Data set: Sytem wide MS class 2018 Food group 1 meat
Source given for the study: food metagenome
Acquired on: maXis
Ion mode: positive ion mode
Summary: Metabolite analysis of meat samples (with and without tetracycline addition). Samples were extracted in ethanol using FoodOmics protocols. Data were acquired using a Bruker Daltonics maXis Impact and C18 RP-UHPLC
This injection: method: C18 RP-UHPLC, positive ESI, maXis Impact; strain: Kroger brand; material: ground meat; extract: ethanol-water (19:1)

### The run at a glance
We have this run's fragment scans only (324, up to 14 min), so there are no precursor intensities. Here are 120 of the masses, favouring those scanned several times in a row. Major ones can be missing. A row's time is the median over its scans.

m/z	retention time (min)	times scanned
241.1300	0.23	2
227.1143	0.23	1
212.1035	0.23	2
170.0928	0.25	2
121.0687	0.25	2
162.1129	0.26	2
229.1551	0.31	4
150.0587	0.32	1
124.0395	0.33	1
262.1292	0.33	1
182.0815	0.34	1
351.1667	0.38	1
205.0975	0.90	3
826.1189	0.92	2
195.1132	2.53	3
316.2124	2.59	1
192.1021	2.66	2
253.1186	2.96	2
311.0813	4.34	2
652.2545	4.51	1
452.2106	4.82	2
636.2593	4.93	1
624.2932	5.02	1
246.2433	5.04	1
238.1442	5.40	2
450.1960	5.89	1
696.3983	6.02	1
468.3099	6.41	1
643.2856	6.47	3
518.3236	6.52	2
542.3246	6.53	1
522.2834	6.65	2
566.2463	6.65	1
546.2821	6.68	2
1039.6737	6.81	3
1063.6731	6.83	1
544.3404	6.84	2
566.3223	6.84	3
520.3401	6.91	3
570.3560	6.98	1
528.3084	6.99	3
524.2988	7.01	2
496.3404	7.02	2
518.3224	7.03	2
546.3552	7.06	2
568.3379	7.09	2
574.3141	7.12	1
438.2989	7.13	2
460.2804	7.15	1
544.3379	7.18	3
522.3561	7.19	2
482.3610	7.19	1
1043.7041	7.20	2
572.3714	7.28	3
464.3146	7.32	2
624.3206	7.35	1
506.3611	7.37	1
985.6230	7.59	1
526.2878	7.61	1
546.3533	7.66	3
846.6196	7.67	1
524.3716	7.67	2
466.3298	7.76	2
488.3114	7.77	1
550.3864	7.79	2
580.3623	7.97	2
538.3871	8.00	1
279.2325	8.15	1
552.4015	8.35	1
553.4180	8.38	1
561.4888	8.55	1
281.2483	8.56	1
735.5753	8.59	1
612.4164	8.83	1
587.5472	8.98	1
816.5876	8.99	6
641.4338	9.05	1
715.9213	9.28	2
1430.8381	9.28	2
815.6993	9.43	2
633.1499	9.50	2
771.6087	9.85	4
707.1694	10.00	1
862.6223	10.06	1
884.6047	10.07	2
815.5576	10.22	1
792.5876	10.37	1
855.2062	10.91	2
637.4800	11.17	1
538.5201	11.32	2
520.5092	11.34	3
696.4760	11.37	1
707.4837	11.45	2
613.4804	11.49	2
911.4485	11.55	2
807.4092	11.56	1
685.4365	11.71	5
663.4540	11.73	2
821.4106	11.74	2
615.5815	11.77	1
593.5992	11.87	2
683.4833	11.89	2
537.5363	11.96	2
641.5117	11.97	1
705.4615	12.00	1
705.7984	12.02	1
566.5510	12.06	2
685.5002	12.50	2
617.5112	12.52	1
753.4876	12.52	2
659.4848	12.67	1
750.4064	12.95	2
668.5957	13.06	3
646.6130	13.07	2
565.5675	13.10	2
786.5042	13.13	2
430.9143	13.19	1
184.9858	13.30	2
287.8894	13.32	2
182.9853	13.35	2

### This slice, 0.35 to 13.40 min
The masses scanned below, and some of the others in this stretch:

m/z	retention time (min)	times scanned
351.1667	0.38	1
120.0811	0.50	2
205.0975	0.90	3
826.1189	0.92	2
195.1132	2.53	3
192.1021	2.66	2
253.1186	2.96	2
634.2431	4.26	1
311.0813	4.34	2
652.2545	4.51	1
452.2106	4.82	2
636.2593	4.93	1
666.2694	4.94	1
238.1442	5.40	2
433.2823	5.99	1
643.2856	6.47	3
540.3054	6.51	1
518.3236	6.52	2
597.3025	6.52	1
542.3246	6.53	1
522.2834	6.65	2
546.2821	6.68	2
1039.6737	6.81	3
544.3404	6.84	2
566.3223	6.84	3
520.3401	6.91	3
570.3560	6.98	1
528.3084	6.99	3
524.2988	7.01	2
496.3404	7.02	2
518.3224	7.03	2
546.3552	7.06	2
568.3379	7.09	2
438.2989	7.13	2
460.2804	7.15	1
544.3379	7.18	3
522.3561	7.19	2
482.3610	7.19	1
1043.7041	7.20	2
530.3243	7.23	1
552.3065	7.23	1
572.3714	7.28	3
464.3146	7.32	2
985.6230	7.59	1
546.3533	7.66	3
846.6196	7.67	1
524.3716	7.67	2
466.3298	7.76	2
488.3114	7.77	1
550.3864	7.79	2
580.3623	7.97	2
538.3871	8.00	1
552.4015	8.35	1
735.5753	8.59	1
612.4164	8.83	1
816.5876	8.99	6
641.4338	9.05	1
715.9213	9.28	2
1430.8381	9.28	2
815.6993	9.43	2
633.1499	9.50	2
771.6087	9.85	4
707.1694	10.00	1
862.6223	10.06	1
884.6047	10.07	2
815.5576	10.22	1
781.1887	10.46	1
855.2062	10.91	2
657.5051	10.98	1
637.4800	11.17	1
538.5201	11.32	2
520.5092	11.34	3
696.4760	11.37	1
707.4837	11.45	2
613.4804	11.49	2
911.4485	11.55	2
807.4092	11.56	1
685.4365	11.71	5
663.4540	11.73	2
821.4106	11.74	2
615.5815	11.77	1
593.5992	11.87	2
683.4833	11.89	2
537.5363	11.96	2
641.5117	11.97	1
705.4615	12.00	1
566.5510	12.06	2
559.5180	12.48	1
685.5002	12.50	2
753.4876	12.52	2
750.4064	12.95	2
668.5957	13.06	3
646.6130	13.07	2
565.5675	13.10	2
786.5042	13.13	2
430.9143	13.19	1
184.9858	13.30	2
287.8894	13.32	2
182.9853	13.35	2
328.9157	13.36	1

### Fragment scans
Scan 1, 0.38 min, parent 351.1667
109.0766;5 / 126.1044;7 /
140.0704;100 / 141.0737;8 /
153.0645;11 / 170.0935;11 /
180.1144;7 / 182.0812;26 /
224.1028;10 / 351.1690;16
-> Small ions: 109.0766 C6H9N2+. Candidate ion formulas, none certain: C16H23N4O5+ 0.46.

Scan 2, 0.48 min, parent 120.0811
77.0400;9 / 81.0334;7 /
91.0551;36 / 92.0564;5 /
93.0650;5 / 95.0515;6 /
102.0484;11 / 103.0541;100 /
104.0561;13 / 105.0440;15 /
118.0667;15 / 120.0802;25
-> Composition C8H10N+; not identified further. A better scan would help confirm this.
Peak assignments:
- 91.0551: C7H7+ (loss of CH3N)
- 103.0541: C8H7+ (loss of NH3)
- 120.0802: C8H10N+ precursor

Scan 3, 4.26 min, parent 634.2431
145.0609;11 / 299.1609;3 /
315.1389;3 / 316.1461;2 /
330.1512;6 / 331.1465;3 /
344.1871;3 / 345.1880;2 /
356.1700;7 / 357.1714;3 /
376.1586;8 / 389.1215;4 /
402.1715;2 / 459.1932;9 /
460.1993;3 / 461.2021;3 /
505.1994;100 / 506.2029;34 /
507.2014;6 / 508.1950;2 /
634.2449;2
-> Precursor loses C5H7NO3 to 505.1994. Small ions: 145.0609 C5H9N2O3+.

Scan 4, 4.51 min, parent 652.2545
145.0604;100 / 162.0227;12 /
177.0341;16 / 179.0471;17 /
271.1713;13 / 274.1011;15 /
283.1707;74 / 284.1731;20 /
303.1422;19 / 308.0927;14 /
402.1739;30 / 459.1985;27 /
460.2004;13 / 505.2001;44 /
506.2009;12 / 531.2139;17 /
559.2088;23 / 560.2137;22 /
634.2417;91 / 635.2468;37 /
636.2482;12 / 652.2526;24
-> Ion C30H42N3O11S+, likely [M+H]+ of C30H41N3O11S; structure open.
Peak assignments:
- 145.0604: C5H9N2O3+
- 162.0227: C5H8NO3S+
- 274.1011: C14H16N3OS+
- 283.1707: C19H23O2+
- 303.1422: C18H23O2S+
- 531.2139: C24H37NO10S+•
- 559.2088: C25H37NO11S+•
- 560.2137: C28H34NO11+ (loss of C2H8N2S)
- 634.2417: C30H40N3O10S+ (loss of H2O)
- 652.2526: C30H42N3O11S+ precursor

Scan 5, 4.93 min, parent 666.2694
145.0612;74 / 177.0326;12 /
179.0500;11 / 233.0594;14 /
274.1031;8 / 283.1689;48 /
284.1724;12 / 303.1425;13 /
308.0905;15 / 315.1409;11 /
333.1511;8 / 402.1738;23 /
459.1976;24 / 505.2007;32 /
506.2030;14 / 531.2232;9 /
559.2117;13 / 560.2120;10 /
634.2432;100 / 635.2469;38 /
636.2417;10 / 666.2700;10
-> Precursor loses CH4O to 634.2432. Small ions: 145.0612 C5H9N2O3+.

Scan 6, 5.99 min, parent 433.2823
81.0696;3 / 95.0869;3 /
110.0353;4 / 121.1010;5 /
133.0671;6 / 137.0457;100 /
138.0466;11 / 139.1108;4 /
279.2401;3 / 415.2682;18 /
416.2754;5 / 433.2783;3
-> Best ion formula, uncertain: C23H37N4O4+.
Peak assignments:
- 110.0353: C4H4N3O+
- 121.1010: C9H13+
- 137.0457: C5H5N4O+
- 433.2783: C23H37N4O4+ precursor

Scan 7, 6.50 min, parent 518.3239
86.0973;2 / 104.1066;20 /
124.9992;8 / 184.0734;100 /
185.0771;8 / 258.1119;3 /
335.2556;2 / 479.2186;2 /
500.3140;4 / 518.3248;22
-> LPC 18:3, C26H48NO7P, [M+H]+; lysophosphatidylcholine by its class-specific fragments.
Peak assignments:
- 104.1066: C5H14NO+
- 124.9992: C2H6O4P+
- 184.0734: C5H15NO4P+
- 500.3140: C26H47NO6P+ (loss of H2O)
- 518.3248: C26H49NO7P+ precursor

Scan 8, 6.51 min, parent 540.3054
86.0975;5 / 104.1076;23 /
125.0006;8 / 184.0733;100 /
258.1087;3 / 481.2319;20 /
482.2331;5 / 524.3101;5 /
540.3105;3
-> Comes out with scan 7, and together they fit one molecule, C26H48NO7P, as [M+H]+ there and [M+Na]+ here. So this ion is probably C26H48NNaO7P+.
Peak assignments:
- 86.0975: C5H12N+
- 104.1076: C5H14NO+
- 481.2319: C23H39NaO7P+ (loss of C3H9N)
- 540.3105: C26H48NNaO7P+ precursor

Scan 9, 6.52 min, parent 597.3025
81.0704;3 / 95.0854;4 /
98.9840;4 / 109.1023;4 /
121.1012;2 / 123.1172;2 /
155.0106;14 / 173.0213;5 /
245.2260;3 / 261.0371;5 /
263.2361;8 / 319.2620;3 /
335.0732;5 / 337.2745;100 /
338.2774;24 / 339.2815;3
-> Tentatively the lipid LPI 18:2 (C27H49O12P, [M+H]+).
Peak assignments:
- 155.0106: C3H8O5P+
- 173.0213: C3H10O6P+
- 261.0371: C6H14O9P+
- 335.0732: C9H20O11P+
- 337.2745: C21H37O3+

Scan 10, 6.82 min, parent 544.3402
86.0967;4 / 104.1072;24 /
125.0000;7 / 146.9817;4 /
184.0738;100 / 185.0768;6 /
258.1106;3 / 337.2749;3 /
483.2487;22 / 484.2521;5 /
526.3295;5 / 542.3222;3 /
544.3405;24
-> Likely the lipid LPC 20:4 (C28H50NO7P, [M+H]+).
Peak assignments:
- 86.0967: C5H12N+
- 104.1072: C5H14NO+
- 125.0000: C2H6O4P+
- 184.0738: C5H15NO4P+
- 526.3295: C28H49NO6P+ (loss of H2O)
- 544.3405: C28H51NO7P+ precursor

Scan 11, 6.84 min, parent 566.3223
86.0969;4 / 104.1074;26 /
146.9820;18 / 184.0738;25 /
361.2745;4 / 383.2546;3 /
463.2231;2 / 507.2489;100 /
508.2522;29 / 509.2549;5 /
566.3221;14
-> Comes out with scan 10, and the two masses fit one molecule, C28H50NO7P, as [M+H]+ there and [M+Na]+ here. Likely the lipid LPC 20:4 (C28H50NO7P, [M+Na]+).
Peak assignments:
- 104.1074: C5H14NO+
- 146.9820: C2H5NaO4P+
- 507.2489: C25H41NaO7P+ (loss of C3H9N)
- 566.3221: C28H50NNaO7P+ precursor

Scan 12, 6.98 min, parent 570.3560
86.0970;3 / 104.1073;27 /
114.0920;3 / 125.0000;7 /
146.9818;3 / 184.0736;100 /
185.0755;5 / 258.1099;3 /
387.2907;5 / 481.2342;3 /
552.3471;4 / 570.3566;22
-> Likely the lipid LPC 22:5 (C30H52NO7P, [M+H]+).
Peak assignments:
- 104.1073: C5H14NO+
- 125.0000: C2H6O4P+
- 184.0736: C5H15NO4P+
- 387.2907: C25H39O3+
- 570.3566: C30H53NO7P+ precursor

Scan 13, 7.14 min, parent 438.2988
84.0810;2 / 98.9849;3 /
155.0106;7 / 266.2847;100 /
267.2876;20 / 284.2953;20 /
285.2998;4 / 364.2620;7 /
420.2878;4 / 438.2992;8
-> C21H44NO6P, seen as [M+H]+: LPE O-16:1. The chain is known only by its carbons and double bonds.
Peak assignments:
- 84.0810: C5H10N+
- 98.9849: H4O4P+
- 155.0106: C3H8O5P+
- 266.2847: C18H36N+
- 284.2953: C18H38NO+
- 364.2620: C18H39NO4P+ (loss of C3H6O2)
- 420.2878: C21H43NO5P+ (loss of H2O)
- 438.2992: C21H45NO6P+ precursor

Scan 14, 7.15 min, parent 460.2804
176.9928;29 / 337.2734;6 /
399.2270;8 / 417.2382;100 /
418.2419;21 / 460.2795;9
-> Appears at about the same time as scan 13, and together they fit one molecule, C21H44NO6P, as [M+H]+ there and [M+Na]+ here. Tentatively the lipid LPE O-16:1 (C21H44NO6P, [M+Na]+).
Peak assignments:
- 176.9928: C3H7NaO5P+
- 337.2734: C19H38NaO3+
- 399.2270: C19H37NaO5P+ (loss of C2H7NO)
- 417.2382: C19H39NaO6P+ (loss of C2H5N)
- 460.2795: C21H44NNaO6P+ precursor

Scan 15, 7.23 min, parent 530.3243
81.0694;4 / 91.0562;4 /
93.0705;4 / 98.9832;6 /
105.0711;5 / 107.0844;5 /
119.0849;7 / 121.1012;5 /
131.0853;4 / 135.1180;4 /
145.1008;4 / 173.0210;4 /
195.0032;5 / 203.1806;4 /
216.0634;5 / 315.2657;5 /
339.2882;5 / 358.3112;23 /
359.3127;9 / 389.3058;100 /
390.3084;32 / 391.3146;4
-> Lipid: LPE 22:4 (C27H48NO7P, [M+H]+).
Peak assignments:
- 105.0711: C8H9+
- 119.0849: C9H11+
- 121.1012: C9H13+
- 131.0853: C10H11+
- 216.0634: C5H15NO6P+
- 358.3112: C24H40NO+
- 389.3058: C25H41O3+

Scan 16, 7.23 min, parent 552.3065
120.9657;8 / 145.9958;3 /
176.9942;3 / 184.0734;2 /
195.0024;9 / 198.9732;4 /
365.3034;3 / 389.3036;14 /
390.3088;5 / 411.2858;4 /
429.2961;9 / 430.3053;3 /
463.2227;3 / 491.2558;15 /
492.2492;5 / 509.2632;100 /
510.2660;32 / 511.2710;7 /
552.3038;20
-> Comes out with scan 15, and the two masses fit one molecule, C27H48NO7P, as [M+H]+ there and [M+Na]+ here. Tentatively the lipid LPE 22:4 (C27H48NO7P, [M+Na]+).
Peak assignments:
- 195.0024: C3H9NaO6P+
- 389.3036: C23H42NaO3+
- 491.2558: C25H41NaO6P+ (loss of C2H7NO)
- 492.2492: C24H40NNaO6P+ (loss of C3H8O)
- 509.2632: C25H43NaO7P+ (loss of C2H5N)
- 552.3038: C27H48NNaO7P+ precursor

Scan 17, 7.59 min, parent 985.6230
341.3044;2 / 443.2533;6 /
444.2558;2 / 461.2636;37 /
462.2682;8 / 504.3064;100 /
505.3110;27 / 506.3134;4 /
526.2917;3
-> Best ion formula, uncertain: C46H96N2NaO14P2+.
Peak assignments:
- 504.3064: C23H48NNaO7P+

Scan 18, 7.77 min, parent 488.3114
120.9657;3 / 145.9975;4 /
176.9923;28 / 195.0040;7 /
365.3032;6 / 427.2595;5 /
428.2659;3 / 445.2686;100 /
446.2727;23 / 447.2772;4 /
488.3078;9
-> Likely the lipid LPE O-18:1 (C23H48NO6P, [M+Na]+).
Peak assignments:
- 145.9975: C2H6NNaO3P+
- 176.9923: C3H7NaO5P+
- 195.0040: C3H9NaO6P+
- 365.3032: C21H42NaO3+
- 427.2595: C21H41NaO5P+ (loss of C2H7NO)
- 445.2686: C21H43NaO6P+ (loss of C2H5N)
- 488.3078: C23H48NNaO6P+ precursor

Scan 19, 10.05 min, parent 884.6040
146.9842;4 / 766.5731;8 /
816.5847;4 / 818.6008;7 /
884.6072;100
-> Composition C46H87NNaO13+; not identified further. This ion alone may not settle the call.

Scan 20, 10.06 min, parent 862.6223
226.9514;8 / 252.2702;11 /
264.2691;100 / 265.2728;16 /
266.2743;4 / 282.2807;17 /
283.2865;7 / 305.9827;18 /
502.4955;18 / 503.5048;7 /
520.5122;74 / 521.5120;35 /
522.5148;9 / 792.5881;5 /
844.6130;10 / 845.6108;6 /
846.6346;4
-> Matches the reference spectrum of Hex2Cer 18:1;O2/16:0: C46H87NO13, ion [M+H]+.
Peak assignments:
- 264.2691: C18H34N+
- 282.2807: C18H36NO+
- 844.6130: C46H86NO12+ (loss of H2O)

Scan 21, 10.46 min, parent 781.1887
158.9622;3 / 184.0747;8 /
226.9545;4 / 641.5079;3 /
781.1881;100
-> Likely siloxane background ion. A better scan would help confirm this.

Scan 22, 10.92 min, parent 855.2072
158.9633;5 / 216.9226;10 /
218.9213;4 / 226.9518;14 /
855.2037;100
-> Likely siloxane background ion. A better scan would help confirm this.

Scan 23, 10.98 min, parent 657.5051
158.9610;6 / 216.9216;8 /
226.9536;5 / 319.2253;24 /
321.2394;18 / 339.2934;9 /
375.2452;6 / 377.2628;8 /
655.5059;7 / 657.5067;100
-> Composition C39H70NaO6+; not identified further. A better scan would help confirm this.

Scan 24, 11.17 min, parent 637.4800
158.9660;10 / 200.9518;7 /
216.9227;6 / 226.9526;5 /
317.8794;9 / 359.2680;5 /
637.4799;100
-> Best ion formula, uncertain: C39H66NaO5+. A better scan would help confirm this.

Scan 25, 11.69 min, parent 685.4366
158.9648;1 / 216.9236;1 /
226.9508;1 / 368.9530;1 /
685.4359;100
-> Composition C42H63NaO4P+; not identified further. This ion alone may not settle the call.

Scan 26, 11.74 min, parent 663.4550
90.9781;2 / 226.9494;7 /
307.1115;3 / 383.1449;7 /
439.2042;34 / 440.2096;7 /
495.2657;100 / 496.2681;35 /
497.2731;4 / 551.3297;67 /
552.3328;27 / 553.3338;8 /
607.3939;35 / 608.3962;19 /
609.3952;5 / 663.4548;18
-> Putatively Tris(2,4-di-tert-butylphenyl)phosphate (C42H63O4P, [M+H]+): CC(C)(C)c1ccc(OP(=O)(Oc2ccc(C(C)(C)C)cc2C(C)(C)C)Oc2ccc(C(C)(C)C)cc2C(C)(C)C)c(C(C)(C)C)c1.
Peak assignments:
- 439.2042: C26H32O4P+
- 495.2657: C30H40O4P+
- 551.3297: C34H48O4P+
- 607.3939: C38H56O4P+ (loss of C4H8)
- 663.4548: C42H64O4P+ precursor

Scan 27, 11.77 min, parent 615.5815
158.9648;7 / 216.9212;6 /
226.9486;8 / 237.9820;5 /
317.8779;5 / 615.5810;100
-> Likely inorganic or metal-containing ion.

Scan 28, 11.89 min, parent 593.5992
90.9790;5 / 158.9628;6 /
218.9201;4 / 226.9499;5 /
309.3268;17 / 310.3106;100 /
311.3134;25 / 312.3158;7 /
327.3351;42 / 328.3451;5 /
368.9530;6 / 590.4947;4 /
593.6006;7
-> Tentatively CCCCCCCCCCCCCCCCCC(=O)NCCNC(=O)CCCCCCCCCCCCCCCCC or a related isomer (C38H76N2O2, [M+H]+). A better scan would help confirm this.
Peak assignments:
- 309.3268: C20H41N2+
- 310.3106: C20H40NO+
- 593.6006: C38H77N2O2+ precursor

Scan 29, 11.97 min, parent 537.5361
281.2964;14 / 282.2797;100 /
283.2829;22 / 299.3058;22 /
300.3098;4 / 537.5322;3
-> Tentatively N-[2-(hexadecanoylamino)ethyl]hexadecanamide, CCCCCCCCCCCCCCCC(=O)NCCNC(=O)CCCCCCCCCCCCCCC or a related isomer (C34H68N2O2, [M+H]+). Likely class: Fatty Acyls.
Peak assignments:
- 281.2964: C18H37N2+
- 282.2797: C18H36NO+
- 299.3058: C18H39N2O+
- 537.5322: C34H69N2O2+ precursor

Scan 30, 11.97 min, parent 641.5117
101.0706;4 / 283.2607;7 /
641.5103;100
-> Best ion formula, uncertain: C39H70NaO5+. A better scan would help confirm this.

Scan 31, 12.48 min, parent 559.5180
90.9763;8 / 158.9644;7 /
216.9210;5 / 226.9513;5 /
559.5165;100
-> Likely inorganic or metal-containing ion.

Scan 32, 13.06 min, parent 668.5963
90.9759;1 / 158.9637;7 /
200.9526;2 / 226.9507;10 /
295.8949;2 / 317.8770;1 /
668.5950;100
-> Composition C42H79NNaO3+; not identified further. This ion alone may not settle the call.

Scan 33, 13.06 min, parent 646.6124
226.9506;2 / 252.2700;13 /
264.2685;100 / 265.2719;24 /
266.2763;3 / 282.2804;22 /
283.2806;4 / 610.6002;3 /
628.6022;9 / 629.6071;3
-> Lipid: Cer 18:1;O2/24:2 (C42H79NO3, [M+H]+).
Peak assignments:
- 252.2700: C17H34N+
- 264.2685: C18H34N+
- 282.2804: C18H36NO+
- 628.6022: C42H78NO2+ (loss of H2O)

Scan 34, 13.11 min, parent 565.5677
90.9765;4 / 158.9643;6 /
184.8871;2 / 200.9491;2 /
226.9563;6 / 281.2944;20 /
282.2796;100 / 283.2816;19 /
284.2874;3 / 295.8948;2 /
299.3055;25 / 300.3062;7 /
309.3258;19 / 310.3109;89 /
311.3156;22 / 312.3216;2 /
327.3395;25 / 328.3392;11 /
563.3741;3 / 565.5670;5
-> [M+H]+ of C36H72N2O2; probably N-[2-(hexadecanoylamino)ethyl]octadecanamide, CCCCCCCCCCCCCCCCCC(=O)NCCNC(=O)CCCCCCCCCCCCCCC or a near isomer. A better scan would help confirm this.
Peak assignments:
- 282.2796: C18H36NO+
- 299.3055: C18H39N2O+
- 310.3109: C20H40NO+
- 565.5670: C36H73N2O2+ precursor

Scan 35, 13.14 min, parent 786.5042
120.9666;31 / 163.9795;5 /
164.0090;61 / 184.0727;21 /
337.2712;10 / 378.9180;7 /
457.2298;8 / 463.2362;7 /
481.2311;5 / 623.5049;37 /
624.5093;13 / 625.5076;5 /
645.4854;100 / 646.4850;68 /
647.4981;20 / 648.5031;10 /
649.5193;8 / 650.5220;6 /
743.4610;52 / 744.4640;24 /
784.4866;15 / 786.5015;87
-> Composition C43H74NNaO8P+; not identified further.
Peak assignments:
- 164.0090: C2H8NNaO4P+
- 337.2712: C19H38NaO3+
- 646.4850: C42H64NO4+
- 649.5193: C41H70NaO4+
- 743.4610: C41H69NaO8P+ (loss of C2H5N)
- 786.5015: C43H74NNaO8P+ precursor

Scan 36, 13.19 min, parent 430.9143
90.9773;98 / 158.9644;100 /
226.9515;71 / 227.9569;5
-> Likely salt cluster ion.

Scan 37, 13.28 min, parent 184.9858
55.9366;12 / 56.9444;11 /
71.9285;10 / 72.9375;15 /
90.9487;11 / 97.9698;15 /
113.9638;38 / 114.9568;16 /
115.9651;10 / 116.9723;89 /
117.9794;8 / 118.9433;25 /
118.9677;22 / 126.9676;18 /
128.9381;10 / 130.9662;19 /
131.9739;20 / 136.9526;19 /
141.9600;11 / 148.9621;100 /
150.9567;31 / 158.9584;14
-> Likely inorganic or metal-containing ion.

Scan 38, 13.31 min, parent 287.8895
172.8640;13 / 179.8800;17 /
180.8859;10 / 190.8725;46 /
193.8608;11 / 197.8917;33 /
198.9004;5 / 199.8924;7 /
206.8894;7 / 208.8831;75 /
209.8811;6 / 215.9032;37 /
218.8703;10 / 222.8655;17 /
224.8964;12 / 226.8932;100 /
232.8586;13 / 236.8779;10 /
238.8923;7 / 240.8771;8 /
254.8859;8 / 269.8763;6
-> Likely inorganic or metal-containing ion.

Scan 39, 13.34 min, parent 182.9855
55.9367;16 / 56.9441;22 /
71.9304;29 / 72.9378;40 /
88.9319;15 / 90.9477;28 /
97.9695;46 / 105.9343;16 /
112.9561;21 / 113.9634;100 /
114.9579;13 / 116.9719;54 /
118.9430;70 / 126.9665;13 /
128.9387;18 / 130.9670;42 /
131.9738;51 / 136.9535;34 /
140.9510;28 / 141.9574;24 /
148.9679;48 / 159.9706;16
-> Likely inorganic or metal-containing ion.

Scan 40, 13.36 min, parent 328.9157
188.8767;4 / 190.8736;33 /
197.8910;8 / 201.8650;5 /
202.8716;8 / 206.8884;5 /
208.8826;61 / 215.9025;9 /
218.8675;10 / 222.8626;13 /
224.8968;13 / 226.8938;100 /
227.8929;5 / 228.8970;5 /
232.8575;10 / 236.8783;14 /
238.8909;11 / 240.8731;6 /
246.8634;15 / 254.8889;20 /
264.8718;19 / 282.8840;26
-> Likely inorganic or metal-containing ion.

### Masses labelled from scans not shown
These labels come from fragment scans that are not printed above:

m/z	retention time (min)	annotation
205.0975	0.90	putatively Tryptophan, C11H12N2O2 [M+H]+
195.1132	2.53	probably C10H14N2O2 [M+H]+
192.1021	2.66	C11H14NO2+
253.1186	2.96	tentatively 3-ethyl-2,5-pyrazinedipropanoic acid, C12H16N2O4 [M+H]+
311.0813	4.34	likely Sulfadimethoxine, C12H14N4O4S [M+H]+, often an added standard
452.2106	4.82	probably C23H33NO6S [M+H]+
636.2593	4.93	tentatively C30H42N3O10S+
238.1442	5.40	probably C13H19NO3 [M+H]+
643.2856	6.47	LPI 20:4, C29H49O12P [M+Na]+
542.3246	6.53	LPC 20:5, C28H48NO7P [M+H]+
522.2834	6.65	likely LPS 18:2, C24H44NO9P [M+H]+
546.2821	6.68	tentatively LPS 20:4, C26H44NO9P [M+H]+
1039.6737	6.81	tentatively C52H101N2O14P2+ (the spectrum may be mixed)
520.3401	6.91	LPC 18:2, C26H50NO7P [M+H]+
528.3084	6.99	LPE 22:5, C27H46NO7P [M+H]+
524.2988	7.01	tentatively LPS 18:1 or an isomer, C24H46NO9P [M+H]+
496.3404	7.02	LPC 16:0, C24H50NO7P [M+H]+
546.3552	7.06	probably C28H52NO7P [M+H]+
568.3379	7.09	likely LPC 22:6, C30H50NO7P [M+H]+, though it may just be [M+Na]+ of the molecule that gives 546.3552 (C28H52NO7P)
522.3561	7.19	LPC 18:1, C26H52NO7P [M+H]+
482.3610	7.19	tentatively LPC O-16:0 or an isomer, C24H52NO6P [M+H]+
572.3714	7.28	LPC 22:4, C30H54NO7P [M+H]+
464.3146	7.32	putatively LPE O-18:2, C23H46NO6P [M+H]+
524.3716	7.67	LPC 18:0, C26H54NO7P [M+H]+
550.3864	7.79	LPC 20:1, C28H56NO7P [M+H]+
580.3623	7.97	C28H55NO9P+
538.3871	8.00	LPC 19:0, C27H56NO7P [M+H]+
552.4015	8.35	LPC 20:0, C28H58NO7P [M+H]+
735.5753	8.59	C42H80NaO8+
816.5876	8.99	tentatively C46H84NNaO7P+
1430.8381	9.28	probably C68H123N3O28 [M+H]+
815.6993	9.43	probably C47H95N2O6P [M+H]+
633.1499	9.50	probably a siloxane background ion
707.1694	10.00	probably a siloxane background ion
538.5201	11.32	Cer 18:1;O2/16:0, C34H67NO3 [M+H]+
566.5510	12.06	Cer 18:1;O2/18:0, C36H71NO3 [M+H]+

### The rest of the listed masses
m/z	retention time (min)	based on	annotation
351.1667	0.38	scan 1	unknown
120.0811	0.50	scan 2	probably C8H10N+
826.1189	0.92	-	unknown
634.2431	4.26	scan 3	unknown
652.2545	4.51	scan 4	probably C30H41N3O11S [M+H]+
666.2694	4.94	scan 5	unknown
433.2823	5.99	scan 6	tentatively C23H37N4O4+
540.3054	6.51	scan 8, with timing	probably [M+Na]+ of the molecule that gives 518.3236 (LPC 18:3)
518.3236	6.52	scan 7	LPC 18:3, C26H48NO7P [M+H]+
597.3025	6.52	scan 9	tentatively LPI 18:2, C27H49O12P [M+H]+
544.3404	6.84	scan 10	likely LPC 20:4, C28H50NO7P [M+H]+
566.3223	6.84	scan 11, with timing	probably [M+Na]+ of the molecule that gives 544.3404 (likely LPC 20:4)
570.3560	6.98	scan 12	likely LPC 22:5, C30H52NO7P [M+H]+
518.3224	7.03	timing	probably [M+Na]+ of the molecule that gives 496.3404 (LPC 16:0)
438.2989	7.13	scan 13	putatively LPE O-16:1, C21H44NO6P [M+H]+
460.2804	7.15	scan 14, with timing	probably [M+Na]+ of the molecule that gives 438.2989 (putatively LPE O-16:1)
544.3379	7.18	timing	probably [M+Na]+ of the molecule that gives 522.3561 (LPC 18:1)
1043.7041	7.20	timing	probably [2M+H]+ of the molecule that gives 522.3561 (LPC 18:1)
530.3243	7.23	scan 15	LPE 22:4, C27H48NO7P [M+H]+
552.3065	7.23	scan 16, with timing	probably [M+Na]+ of the molecule that gives 530.3243 (LPE 22:4)
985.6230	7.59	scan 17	tentatively C46H96N2NaO14P2+
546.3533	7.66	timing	probably [M+Na]+ of the molecule that gives 524.3716 (LPC 18:0)
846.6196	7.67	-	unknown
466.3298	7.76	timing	probably [M+H]+ of the molecule that gives 488.3114 (likely LPE O-18:1)
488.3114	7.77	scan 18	likely LPE O-18:1, C23H48NO6P [M+Na]+
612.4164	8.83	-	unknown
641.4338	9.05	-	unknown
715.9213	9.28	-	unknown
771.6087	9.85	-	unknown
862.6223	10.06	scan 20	putatively Hex2Cer 18:1;O2/16:0, C46H87NO13 [M+H]+
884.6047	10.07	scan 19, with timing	probably [M+Na]+ of the molecule that gives 862.6223 (putatively Hex2Cer 18:1;O2/16:0)
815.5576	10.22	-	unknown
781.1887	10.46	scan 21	probably a siloxane background ion
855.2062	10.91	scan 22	probably a siloxane background ion
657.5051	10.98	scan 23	probably C39H70NaO6+
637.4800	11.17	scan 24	tentatively C39H66NaO5+
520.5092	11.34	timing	probably [M+H-H2O]+ of the molecule that gives 538.5201 (Cer 18:1;O2/16:0)
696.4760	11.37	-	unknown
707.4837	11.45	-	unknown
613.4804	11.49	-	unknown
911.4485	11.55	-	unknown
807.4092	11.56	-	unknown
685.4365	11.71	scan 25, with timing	probably [M+Na]+ of the molecule that gives 663.4540 (putatively Tris(2,4-di-tert-butylphenyl)phosphate), usually a lab contaminant
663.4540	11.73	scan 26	putatively Tris(2,4-di-tert-butylphenyl)phosphate, C42H63O4P [M+H]+, usually a lab contaminant
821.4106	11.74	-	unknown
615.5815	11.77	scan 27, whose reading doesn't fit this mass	unknown
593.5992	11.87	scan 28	tentatively CCCCCCCCCCCCCCCCCC(=O)NCCNC(=O)CCCCCCCCCCCCCCCCC or an isomer, C38H76N2O2 [M+H]+, usually a lab contaminant
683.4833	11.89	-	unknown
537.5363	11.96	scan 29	tentatively N-[2-(hexadecanoylamino)ethyl]hexadecanamide or an isomer, C34H68N2O2 [M+H]+, usually a lab contaminant
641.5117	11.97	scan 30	tentatively C39H70NaO5+
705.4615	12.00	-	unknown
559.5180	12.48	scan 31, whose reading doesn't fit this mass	unknown
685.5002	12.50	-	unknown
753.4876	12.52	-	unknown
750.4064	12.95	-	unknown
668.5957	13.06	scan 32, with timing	probably [M+Na]+ of the molecule that gives 646.6130 (Cer 18:1;O2/24:2)
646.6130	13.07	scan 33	Cer 18:1;O2/24:2, C42H79NO3 [M+H]+
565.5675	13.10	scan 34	likely N-[2-(hexadecanoylamino)ethyl]octadecanamide or an isomer, C36H72N2O2 [M+H]+, usually a lab contaminant
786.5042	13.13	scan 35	C43H74NNaO8P+
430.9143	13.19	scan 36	probably a salt cluster ion
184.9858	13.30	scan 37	probably an inorganic or metal-containing ion
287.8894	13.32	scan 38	probably an inorganic or metal-containing ion
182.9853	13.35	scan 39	probably an inorganic or metal-containing ion
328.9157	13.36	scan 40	probably an inorganic or metal-containing ion

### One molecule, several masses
- At 6.52 min, 2 masses probably come from one molecule, LPC 18:3 (C26H48NO7P): 518.3236 [M+H]+ and 540.3054 [M+Na]+.
- At 6.84 min, 2 masses probably come from one molecule, likely LPC 20:4 (C28H50NO7P): 544.3404 [M+H]+ and 566.3223 [M+Na]+.
- At 7.02 min, 2 masses probably come from one molecule, LPC 16:0 (C24H50NO7P): 496.3404 [M+H]+ and 518.3224 [M+Na]+.
- At 7.13 min, 2 masses probably come from one molecule, putatively LPE O-16:1 (C21H44NO6P): 438.2989 [M+H]+ and 460.2804 [M+Na]+.
- At 7.19 min, 3 masses probably come from one molecule, LPC 18:1 (C26H52NO7P): 522.3561 [M+H]+, 544.3379 [M+Na]+ and 1043.7041 [2M+H]+.
- At 7.23 min, 2 masses probably come from one molecule, LPE 22:4 (C27H48NO7P): 530.3243 [M+H]+ and 552.3065 [M+Na]+.
- At 7.67 min, 2 masses probably come from one molecule, LPC 18:0 (C26H54NO7P): 524.3716 [M+H]+ and 546.3533 [M+Na]+.
- At 7.77 min, 2 masses probably come from one molecule, likely LPE O-18:1 (C23H48NO6P): 488.3114 [M+Na]+ and 466.3298 [M+H]+.
- At 10.06 min, 2 masses probably come from one molecule, putatively Hex2Cer 18:1;O2/16:0 (C46H87NO13): 862.6223 [M+H]+ and 884.6047 [M+Na]+.
- At 11.32 min, 2 masses probably come from one molecule, Cer 18:1;O2/16:0 (C34H67NO3): 538.5201 [M+H]+ and 520.5092 [M+H-H2O]+.
- At 11.73 min, 2 masses probably come from one molecule, putatively Tris(2,4-di-tert-butylphenyl)phosphate (C42H63O4P), usually a lab contaminant: 663.4540 [M+H]+ and 685.4365 [M+Na]+.
- At 13.07 min, 2 masses probably come from one molecule, Cer 18:1;O2/24:2 (C42H79NO3): 646.6130 [M+H]+ and 668.5957 [M+Na]+.